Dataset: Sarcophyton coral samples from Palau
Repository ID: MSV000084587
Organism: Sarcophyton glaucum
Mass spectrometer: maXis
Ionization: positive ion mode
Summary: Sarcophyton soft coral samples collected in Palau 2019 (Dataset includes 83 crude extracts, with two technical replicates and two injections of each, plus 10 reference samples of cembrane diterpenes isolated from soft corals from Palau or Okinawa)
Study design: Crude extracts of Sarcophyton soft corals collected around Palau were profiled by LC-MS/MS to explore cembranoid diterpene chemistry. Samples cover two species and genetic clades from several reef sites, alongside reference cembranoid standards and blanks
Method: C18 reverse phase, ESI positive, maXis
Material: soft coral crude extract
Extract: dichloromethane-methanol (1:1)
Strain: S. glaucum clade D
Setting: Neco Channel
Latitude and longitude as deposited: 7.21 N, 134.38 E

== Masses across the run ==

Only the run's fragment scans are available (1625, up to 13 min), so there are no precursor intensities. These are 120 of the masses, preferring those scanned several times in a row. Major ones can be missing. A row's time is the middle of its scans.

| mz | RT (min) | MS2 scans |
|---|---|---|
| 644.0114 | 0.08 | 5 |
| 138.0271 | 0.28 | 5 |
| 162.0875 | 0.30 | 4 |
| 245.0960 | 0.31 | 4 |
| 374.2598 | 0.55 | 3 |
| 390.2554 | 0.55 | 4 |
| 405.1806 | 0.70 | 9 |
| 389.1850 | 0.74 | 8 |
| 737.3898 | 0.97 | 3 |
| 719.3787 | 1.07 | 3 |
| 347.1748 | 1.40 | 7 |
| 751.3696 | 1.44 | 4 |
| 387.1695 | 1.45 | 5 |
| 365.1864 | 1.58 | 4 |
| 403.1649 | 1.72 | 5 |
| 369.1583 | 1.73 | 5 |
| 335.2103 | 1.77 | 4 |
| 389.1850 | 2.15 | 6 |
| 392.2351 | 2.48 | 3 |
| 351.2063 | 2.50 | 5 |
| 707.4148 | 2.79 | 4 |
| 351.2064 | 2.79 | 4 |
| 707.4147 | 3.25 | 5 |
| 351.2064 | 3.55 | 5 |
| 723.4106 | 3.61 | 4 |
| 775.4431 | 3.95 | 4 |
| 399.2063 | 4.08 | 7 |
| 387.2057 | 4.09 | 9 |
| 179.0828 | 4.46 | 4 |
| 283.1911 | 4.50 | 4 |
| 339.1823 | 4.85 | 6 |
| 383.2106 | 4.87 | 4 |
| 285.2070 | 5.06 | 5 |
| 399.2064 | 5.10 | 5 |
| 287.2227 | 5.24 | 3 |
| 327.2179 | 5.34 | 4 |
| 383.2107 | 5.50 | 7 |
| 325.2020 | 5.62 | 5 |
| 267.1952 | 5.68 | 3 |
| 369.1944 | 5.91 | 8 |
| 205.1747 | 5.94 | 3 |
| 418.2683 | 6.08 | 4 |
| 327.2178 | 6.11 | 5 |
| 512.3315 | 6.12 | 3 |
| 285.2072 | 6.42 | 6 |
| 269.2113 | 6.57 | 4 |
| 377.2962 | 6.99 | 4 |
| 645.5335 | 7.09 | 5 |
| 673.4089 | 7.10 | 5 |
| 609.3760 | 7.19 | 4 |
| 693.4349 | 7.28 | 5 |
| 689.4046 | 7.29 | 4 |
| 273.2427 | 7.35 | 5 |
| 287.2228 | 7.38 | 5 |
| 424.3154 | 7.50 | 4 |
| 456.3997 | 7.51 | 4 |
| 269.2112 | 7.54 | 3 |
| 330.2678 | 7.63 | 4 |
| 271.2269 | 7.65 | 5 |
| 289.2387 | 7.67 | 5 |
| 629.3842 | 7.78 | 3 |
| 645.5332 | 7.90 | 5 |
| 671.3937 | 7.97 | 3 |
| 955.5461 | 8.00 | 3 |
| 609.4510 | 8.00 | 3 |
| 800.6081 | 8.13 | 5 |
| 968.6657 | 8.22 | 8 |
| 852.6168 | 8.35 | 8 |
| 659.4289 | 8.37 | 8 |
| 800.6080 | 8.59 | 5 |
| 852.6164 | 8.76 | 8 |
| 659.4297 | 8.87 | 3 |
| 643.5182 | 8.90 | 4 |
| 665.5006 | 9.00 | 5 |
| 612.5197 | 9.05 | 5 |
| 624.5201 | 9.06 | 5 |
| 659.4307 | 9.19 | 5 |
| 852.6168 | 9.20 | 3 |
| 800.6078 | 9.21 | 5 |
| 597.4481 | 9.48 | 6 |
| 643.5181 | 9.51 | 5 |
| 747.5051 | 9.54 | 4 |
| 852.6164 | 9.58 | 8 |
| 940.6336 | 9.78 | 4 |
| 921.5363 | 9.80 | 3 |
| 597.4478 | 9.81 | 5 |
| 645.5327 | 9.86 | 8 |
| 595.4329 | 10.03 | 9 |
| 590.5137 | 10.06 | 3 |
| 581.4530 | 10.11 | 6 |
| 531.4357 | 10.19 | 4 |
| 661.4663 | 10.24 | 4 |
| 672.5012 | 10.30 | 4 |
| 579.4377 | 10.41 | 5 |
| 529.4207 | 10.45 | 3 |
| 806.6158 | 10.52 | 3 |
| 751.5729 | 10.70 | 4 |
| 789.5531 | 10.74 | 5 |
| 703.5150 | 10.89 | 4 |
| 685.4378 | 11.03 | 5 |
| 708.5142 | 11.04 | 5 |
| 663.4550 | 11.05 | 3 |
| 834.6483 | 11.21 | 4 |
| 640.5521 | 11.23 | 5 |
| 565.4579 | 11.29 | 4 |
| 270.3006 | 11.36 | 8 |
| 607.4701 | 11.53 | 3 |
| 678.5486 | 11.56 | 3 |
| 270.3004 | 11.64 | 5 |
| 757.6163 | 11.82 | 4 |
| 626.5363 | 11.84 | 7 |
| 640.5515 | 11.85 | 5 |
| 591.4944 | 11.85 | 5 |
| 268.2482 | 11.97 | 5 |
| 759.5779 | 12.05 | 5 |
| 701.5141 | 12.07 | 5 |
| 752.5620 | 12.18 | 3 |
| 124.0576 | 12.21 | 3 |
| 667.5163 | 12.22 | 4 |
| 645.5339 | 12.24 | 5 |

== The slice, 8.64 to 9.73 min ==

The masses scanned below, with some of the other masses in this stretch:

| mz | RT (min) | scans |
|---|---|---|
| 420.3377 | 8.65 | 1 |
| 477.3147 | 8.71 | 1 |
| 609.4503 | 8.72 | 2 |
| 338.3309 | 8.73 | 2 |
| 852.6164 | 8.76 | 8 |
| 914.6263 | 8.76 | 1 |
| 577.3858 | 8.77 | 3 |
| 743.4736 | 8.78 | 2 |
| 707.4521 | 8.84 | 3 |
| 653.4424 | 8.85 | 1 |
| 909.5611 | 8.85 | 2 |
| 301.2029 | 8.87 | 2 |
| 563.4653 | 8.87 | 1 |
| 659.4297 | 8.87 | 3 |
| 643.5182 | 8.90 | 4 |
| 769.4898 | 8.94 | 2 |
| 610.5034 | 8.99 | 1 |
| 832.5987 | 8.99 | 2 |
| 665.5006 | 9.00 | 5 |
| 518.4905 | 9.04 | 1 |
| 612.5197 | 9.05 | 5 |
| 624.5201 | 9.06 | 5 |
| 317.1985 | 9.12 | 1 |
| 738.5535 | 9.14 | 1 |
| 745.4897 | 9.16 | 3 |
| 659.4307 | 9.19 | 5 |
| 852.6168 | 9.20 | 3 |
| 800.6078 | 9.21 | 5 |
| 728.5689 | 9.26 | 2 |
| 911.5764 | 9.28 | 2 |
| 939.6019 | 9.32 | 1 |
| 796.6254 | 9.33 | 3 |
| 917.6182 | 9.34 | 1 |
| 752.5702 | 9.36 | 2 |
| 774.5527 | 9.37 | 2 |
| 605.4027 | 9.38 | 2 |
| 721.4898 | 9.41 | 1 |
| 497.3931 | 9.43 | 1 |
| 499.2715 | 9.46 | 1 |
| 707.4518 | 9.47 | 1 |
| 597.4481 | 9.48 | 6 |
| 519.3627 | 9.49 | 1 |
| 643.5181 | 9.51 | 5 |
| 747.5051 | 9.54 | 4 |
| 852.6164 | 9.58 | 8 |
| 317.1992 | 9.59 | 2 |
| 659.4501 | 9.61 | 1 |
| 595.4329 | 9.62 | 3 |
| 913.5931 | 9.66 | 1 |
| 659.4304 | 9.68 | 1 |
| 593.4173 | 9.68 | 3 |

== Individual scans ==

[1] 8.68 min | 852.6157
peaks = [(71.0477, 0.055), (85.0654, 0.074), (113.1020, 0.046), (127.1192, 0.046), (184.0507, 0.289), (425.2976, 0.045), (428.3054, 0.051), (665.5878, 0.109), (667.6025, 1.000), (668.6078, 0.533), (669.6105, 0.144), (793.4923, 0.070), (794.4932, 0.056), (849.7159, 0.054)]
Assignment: Tentative composition C48H87NO9P+. Estimated probability 0.52.
Peak formulas, by exact mass: 85.0654 C5H9O+; 665.5878 C45H77O3+ loss of C3H10NO6P; 667.6025 C45H79O3+ loss of C3H8NO6P; 668.6078 C45H80O3+•

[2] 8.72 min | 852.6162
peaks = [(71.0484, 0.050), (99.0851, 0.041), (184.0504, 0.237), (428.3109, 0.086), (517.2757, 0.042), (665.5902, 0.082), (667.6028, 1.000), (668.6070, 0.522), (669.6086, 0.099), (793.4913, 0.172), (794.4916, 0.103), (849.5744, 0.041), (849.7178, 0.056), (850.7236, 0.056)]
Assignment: Tentative composition C48H87NO9P+. Estimated probability 0.52.
Peak formulas, by exact mass: 71.0484 C4H7O+; 667.6028 C45H79O3+ loss of C3H8NO6P

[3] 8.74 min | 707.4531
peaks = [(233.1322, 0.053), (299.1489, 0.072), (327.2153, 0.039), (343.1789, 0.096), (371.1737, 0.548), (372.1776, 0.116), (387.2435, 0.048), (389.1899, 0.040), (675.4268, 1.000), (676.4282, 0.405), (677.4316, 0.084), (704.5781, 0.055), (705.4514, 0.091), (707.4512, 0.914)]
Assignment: Tentative composition C41H64NaO8+. This scan alone may not settle the call.

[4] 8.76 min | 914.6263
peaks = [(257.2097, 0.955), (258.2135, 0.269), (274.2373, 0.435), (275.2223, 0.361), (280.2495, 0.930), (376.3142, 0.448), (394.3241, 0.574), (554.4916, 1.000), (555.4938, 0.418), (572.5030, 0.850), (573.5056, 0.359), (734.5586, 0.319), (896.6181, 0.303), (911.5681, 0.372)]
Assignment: Unknown.

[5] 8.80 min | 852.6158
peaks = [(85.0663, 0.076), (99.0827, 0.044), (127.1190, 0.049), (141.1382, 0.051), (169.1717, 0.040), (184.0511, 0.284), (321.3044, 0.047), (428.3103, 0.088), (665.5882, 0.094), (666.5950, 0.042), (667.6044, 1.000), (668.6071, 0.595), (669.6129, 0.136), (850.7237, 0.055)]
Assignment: Tentative composition C48H87NO9P+. Estimated probability 0.52.
Peak formulas, by exact mass: 184.0511 C12H8O2+•; 665.5882 C45H77O3+ loss of C3H10NO6P; 666.5950 C41H81NO3P+ loss of C7H6O6; 667.6044 C45H79O3+ loss of C3H8NO6P

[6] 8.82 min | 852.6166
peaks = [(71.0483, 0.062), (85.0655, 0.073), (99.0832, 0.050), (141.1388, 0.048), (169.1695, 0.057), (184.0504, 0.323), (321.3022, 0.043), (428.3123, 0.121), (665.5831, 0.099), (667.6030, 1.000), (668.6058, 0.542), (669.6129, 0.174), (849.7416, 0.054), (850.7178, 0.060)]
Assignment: Tentative composition C48H87NO9P+. Estimated probability 0.52.
Peak formulas, by exact mass: 71.0483 C4H7O+; 85.0655 C5H9O+; 428.3123 C20H47NO6P+; 665.5831 C38H82O6P+ loss of C10H5NO3; 667.6030 C45H79O3+ loss of C3H8NO6P

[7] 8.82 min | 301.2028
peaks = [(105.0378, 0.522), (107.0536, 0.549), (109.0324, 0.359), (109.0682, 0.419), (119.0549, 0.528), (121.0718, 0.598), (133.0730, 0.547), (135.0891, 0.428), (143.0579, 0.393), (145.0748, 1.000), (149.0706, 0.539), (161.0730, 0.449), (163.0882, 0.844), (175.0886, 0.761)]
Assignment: Not annotated.

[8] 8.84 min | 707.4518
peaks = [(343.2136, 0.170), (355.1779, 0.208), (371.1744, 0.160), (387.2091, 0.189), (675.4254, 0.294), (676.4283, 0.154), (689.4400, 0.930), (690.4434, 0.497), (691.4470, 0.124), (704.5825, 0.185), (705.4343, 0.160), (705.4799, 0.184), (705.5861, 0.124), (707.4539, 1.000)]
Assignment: Precursor loses H2O to 689.4400, CH4O to 675.4254.

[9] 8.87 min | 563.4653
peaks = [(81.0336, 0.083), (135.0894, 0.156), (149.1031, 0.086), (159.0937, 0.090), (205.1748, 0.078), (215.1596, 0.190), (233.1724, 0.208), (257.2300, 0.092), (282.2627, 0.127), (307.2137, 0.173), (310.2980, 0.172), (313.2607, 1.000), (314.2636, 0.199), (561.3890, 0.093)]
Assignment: Small ions: 81.0336 C5H5O+.

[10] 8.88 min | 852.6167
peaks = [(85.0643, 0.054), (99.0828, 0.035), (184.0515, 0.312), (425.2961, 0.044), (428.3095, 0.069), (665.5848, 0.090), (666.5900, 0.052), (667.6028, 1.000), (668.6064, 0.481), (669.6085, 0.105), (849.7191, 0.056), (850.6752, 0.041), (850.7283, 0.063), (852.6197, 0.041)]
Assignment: Tentative composition C48H87NO9P+. Estimated probability 0.52.
Peak formulas, by exact mass: 85.0643 C5H9O+; 667.6028 C45H79O3+ loss of C3H8NO6P; 852.6197 C48H87NO9P+ precursor

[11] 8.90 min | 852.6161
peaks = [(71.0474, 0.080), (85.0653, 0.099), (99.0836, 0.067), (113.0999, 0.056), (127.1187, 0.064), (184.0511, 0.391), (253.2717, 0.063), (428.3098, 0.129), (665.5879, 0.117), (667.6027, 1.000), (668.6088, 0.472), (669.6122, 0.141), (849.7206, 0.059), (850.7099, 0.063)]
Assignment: Tentative composition C48H87NO9P+. Estimated probability 0.52.
Peak formulas, by exact mass: 85.0653 C5H9O+; 184.0511 C12H8O2+•; 665.5879 C45H77O3+ loss of C3H10NO6P; 667.6027 C45H79O3+ loss of C3H8NO6P

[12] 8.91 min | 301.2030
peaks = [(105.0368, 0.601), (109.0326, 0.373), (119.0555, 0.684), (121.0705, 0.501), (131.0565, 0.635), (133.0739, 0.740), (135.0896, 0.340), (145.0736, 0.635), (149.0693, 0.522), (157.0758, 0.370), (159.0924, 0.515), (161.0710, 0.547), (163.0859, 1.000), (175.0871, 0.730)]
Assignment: Small ions: 157.0758 C10H9N2+.

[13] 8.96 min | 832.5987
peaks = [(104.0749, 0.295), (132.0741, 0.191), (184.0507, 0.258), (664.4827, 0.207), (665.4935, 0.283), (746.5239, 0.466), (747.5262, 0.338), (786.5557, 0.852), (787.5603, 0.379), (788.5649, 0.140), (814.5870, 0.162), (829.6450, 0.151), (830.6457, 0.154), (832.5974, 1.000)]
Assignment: Precursor loses H2O to 814.5870, C2H6O to 786.5557.

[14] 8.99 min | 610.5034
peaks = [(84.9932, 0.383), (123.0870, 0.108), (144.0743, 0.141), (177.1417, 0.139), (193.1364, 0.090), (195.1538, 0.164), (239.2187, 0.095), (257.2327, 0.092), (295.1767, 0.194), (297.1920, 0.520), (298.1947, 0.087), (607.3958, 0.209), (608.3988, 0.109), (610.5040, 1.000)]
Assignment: Unassigned.

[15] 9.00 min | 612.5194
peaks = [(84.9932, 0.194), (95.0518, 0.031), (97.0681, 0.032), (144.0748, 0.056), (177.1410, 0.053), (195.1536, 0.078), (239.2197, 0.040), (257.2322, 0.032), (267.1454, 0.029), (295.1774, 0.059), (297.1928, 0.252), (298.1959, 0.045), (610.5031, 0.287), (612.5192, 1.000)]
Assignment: No annotation.

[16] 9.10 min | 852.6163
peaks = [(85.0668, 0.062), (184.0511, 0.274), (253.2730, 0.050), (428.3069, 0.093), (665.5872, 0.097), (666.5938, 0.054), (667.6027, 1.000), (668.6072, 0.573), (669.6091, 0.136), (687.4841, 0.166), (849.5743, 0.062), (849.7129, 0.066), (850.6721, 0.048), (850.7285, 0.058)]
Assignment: Tentative composition C48H87NO9P+. Estimated probability 0.52.
Peak formulas, by exact mass: 184.0511 C12H8O2+•; 665.5872 C45H77O3+ loss of C3H10NO6P; 666.5938 C41H81NO3P+ loss of C7H6O6; 667.6027 C45H79O3+ loss of C3H8NO6P

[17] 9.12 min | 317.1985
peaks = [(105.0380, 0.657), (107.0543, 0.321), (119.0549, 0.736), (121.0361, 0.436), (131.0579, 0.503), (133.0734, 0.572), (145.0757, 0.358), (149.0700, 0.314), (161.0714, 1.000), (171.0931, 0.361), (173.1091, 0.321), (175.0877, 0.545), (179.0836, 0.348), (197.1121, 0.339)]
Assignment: Small ions: 145.0757 C9H9N2+.

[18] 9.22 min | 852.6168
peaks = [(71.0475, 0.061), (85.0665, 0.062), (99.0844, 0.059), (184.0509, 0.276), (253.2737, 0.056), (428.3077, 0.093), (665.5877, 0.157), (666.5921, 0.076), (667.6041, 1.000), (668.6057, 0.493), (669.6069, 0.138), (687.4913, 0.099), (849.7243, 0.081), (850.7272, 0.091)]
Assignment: Tentative composition C48H87NO9P+. Estimated probability 0.52.
Peak formulas, by exact mass: 665.5877 C45H77O3+ loss of C3H10NO6P; 667.6041 C45H79O3+ loss of C3H8NO6P

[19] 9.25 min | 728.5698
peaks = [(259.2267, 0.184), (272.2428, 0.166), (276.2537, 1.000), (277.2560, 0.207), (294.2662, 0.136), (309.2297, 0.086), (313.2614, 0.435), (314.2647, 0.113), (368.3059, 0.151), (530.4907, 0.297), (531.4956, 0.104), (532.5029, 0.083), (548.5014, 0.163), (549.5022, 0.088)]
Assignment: Probably HexCer 35:2;O3, C41H77NO9, as [M+H]+. Estimated probability 0.79.
Peak formulas, by exact mass: 259.2267 C15H31O3+; 276.2537 C15H34NO3+; 549.5022 C39H65O+

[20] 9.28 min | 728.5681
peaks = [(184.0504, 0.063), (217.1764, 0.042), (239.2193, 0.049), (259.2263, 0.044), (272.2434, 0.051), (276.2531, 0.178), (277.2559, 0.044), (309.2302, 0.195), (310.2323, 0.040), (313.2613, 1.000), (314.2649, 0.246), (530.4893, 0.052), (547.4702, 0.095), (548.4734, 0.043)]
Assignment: A weak lead: HexCer 35:2;O3, C41H77NO9, [M+H]+. Estimated probability 0.54.
Peak formulas, by exact mass: 259.2263 C15H31O3+; 276.2531 C15H34NO3+; 309.2302 C18H31NO3+•; 547.4702 C35H63O4+ loss of C6H15NO5

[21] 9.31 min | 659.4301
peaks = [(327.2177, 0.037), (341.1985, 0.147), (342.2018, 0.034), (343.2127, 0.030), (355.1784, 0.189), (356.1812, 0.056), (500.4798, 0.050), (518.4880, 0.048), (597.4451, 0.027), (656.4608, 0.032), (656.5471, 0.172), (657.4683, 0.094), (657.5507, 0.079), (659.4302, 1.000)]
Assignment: No annotation.

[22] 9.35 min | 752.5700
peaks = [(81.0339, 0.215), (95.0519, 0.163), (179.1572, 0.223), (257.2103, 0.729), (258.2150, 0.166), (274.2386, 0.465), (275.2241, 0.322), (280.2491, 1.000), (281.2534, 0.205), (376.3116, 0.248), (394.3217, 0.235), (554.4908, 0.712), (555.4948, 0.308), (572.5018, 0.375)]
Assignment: Tentative composition C43H78NO9+. Another ion of the same compound would help confirm this. Estimated probability 0.75.
Peak formulas, by exact mass: 81.0339 C5H5O+; 257.2103 C15H29O3+; 274.2386 C15H32NO3+; 275.2241 C18H29NO+•; 376.3116 C28H40+•; 394.3217 C28H42O+•

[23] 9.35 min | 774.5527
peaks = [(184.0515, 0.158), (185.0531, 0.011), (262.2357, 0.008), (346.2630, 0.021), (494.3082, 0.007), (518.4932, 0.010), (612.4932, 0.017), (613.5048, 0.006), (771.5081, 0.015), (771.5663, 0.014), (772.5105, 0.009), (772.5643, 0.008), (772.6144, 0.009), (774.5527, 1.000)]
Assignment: Probably HexCer 37:4;O3, C43H77NO9, as [M+Na]+. This scan alone may not settle the call. Estimated probability 0.79.
Peak formulas, by exact mass: 184.0515 C12H8O2+•; 494.3082 C25H45NNaO7+; 518.4932 C34H64NO2+; 774.5527 C43H77NNaO9+ precursor

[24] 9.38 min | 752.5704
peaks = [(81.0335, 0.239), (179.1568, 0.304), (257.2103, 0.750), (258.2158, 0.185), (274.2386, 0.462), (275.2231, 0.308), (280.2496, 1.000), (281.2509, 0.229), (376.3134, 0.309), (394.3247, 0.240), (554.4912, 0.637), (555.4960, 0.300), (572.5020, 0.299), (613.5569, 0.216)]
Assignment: Appears at about the same time as scan 23, and the two masses fit one molecule, C43H77NO9, as [M+Na]+ there and [M+H]+ here. The ion is then C43H78NO9+.
Peak formulas, by exact mass: 81.0335 C5H5O+; 257.2103 C15H29O3+; 274.2386 C15H32NO3+; 376.3134 C28H40+•; 572.5020 C37H66NO3+ loss of C6H12O6; 613.5569 C41H73O3+ loss of C2H5NO6

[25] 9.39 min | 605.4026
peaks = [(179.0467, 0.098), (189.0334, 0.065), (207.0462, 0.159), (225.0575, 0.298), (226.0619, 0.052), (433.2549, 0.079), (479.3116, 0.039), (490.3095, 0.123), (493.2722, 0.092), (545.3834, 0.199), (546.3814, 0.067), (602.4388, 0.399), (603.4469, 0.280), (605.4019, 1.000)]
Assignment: Unknown.

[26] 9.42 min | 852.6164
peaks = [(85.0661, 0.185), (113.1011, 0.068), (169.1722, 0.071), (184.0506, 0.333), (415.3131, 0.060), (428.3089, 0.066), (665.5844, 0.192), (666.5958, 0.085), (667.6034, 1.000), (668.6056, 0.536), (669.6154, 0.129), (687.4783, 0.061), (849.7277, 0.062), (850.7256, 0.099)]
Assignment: Tentative composition C48H87NO9P+. Estimated probability 0.52.
Peak formulas, by exact mass: 666.5958 C41H81NO3P+ loss of C7H6O6; 667.6034 C45H79O3+ loss of C3H8NO6P

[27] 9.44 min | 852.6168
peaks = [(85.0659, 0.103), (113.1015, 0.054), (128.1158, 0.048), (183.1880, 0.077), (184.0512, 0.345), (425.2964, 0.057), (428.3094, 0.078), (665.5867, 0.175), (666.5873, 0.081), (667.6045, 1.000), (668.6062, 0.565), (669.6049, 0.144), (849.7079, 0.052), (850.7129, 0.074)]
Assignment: Tentative composition C48H87NO9P+. Estimated probability 0.52.
Peak formulas, by exact mass: 667.6045 C45H79O3+ loss of C3H8NO6P

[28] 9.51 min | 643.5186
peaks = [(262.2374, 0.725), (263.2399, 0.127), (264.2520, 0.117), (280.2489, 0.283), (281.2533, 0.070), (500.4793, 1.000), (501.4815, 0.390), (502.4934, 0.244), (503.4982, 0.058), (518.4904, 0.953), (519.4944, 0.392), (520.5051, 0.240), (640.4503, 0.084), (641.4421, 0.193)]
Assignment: Tentative composition C36H72N2O5P+. Another ion of the same compound would help confirm this.

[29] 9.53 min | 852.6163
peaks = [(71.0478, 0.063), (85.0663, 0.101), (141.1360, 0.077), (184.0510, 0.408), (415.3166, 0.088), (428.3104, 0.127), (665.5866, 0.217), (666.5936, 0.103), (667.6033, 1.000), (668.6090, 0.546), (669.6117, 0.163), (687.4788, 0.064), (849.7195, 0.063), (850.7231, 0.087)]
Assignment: Tentative composition C48H87NO9P+. Estimated probability 0.52.
Peak formulas, by exact mass: 184.0510 C12H8O2+•; 666.5936 C41H81NO3P+ loss of C7H6O6; 667.6033 C45H79O3+ loss of C3H8NO6P; 668.6090 C41H83NO3P+ loss of C7H4O6

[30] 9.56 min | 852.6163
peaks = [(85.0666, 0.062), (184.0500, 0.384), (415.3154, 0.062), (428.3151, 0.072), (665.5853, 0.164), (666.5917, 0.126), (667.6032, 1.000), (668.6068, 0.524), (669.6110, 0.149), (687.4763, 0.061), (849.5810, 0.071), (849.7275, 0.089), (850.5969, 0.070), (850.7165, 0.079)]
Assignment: Tentative composition C48H87NO9P+. Estimated probability 0.52.
Peak formulas, by exact mass: 667.6032 C45H79O3+ loss of C3H8NO6P

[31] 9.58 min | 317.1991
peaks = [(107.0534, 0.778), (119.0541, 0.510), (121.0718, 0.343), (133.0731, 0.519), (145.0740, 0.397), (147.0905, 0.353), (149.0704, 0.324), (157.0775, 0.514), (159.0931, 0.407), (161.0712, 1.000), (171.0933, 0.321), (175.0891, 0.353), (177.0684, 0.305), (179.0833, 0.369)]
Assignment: No annotation.

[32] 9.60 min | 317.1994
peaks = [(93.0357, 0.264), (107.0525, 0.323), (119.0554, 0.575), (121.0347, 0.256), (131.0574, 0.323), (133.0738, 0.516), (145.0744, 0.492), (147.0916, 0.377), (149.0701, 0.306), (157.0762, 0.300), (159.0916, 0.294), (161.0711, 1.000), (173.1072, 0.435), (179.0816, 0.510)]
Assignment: Small ions: 173.1072 C11H13N2+, 157.0762 C10H9N2+.

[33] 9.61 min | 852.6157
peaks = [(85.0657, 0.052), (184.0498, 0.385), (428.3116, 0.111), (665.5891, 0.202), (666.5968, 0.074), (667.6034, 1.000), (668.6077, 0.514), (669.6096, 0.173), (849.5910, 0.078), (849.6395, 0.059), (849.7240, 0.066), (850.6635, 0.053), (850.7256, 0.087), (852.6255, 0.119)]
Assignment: Tentative composition C48H87NO9P+. Estimated probability 0.52.
Peak formulas, by exact mass: 85.0657 C5H9O+; 665.5891 C45H77O3+ loss of C3H10NO6P; 666.5968 C41H81NO3P+ loss of C7H6O6; 667.6034 C45H79O3+ loss of C3H8NO6P

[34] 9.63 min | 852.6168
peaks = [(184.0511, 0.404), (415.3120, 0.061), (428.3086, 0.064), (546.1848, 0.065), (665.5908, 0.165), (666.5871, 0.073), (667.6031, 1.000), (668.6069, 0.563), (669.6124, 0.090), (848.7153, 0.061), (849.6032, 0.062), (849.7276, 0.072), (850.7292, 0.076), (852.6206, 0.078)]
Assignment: Tentative composition C48H87NO9P+. Estimated probability 0.52.
Peak formulas, by exact mass: 184.0511 C12H8O2+•; 667.6031 C45H79O3+ loss of C3H8NO6P; 852.6206 C48H87NO9P+ precursor

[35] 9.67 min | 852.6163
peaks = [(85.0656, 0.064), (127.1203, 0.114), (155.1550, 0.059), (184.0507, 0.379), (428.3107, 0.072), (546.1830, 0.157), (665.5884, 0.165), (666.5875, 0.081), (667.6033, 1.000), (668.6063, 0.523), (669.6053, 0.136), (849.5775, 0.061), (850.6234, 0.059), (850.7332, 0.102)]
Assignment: Tentative composition C48H87NO9P+.

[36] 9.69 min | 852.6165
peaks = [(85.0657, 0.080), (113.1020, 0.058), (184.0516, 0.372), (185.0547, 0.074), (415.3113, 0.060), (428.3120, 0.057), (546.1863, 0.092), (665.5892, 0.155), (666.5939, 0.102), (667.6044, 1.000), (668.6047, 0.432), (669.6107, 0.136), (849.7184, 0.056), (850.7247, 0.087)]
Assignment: Tentative composition C48H87NO9P+. Estimated probability 0.52.
Peak formulas, by exact mass: 85.0657 C5H9O+; 428.3120 C20H47NO6P+; 666.5939 C41H81NO3P+ loss of C7H6O6; 667.6044 C45H79O3+ loss of C3H8NO6P

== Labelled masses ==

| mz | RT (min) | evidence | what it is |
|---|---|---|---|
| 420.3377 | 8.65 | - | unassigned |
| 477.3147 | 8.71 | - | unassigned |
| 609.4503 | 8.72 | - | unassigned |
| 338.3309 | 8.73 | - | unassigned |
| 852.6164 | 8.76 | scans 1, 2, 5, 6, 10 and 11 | tentatively C48H87NO9P+ |
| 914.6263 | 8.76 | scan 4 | unassigned |
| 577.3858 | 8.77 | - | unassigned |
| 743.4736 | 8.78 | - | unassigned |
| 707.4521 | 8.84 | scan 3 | tentatively C41H64NaO8+ |
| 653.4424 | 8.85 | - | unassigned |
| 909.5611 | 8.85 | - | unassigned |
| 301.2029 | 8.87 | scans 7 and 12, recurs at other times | unassigned (perhaps background, or a peak's tail) |
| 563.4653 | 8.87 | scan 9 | unassigned |
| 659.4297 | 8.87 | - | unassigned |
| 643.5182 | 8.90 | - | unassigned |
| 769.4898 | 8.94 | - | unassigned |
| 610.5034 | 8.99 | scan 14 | unassigned |
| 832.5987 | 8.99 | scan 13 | unassigned |
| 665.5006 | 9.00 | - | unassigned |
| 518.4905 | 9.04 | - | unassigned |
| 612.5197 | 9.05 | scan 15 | unassigned |
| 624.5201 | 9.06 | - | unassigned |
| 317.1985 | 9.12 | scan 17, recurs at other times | unassigned (perhaps background, or a peak's tail) |
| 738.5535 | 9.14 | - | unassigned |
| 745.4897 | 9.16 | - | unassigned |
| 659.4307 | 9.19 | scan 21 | unassigned |
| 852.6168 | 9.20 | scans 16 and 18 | tentatively C48H87NO9P+ |
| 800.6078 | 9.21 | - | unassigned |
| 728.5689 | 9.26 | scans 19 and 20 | likely HexCer 35:2;O3, C41H77NO9 [M+H]+ |
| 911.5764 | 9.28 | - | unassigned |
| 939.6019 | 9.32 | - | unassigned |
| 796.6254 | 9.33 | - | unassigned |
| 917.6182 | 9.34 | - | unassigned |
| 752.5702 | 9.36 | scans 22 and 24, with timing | probably [M+H]+ of the molecule that gives 774.5527 (likely HexCer 37:4;O3) |
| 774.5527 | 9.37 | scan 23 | likely HexCer 37:4;O3, C43H77NO9 [M+Na]+ |
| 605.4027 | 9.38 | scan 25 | unassigned |
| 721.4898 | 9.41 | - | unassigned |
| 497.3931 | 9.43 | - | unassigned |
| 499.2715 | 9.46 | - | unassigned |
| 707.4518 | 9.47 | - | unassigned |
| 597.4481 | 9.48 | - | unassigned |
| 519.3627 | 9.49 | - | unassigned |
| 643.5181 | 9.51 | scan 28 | tentatively C36H72N2O5P+ |
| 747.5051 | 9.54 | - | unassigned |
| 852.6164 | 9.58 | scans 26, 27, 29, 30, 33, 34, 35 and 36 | tentatively C48H87NO9P+ |
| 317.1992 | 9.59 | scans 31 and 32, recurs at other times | unassigned (perhaps background, or a peak's tail) |
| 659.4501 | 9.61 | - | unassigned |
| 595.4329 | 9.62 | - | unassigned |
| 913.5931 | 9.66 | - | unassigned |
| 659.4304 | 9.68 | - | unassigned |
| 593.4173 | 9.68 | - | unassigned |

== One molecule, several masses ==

- At 9.37 min, 2 masses probably come from one molecule, likely HexCer 37:4;O3 (C43H77NO9): 774.5527 [M+Na]+ and 752.5702 [M+H]+.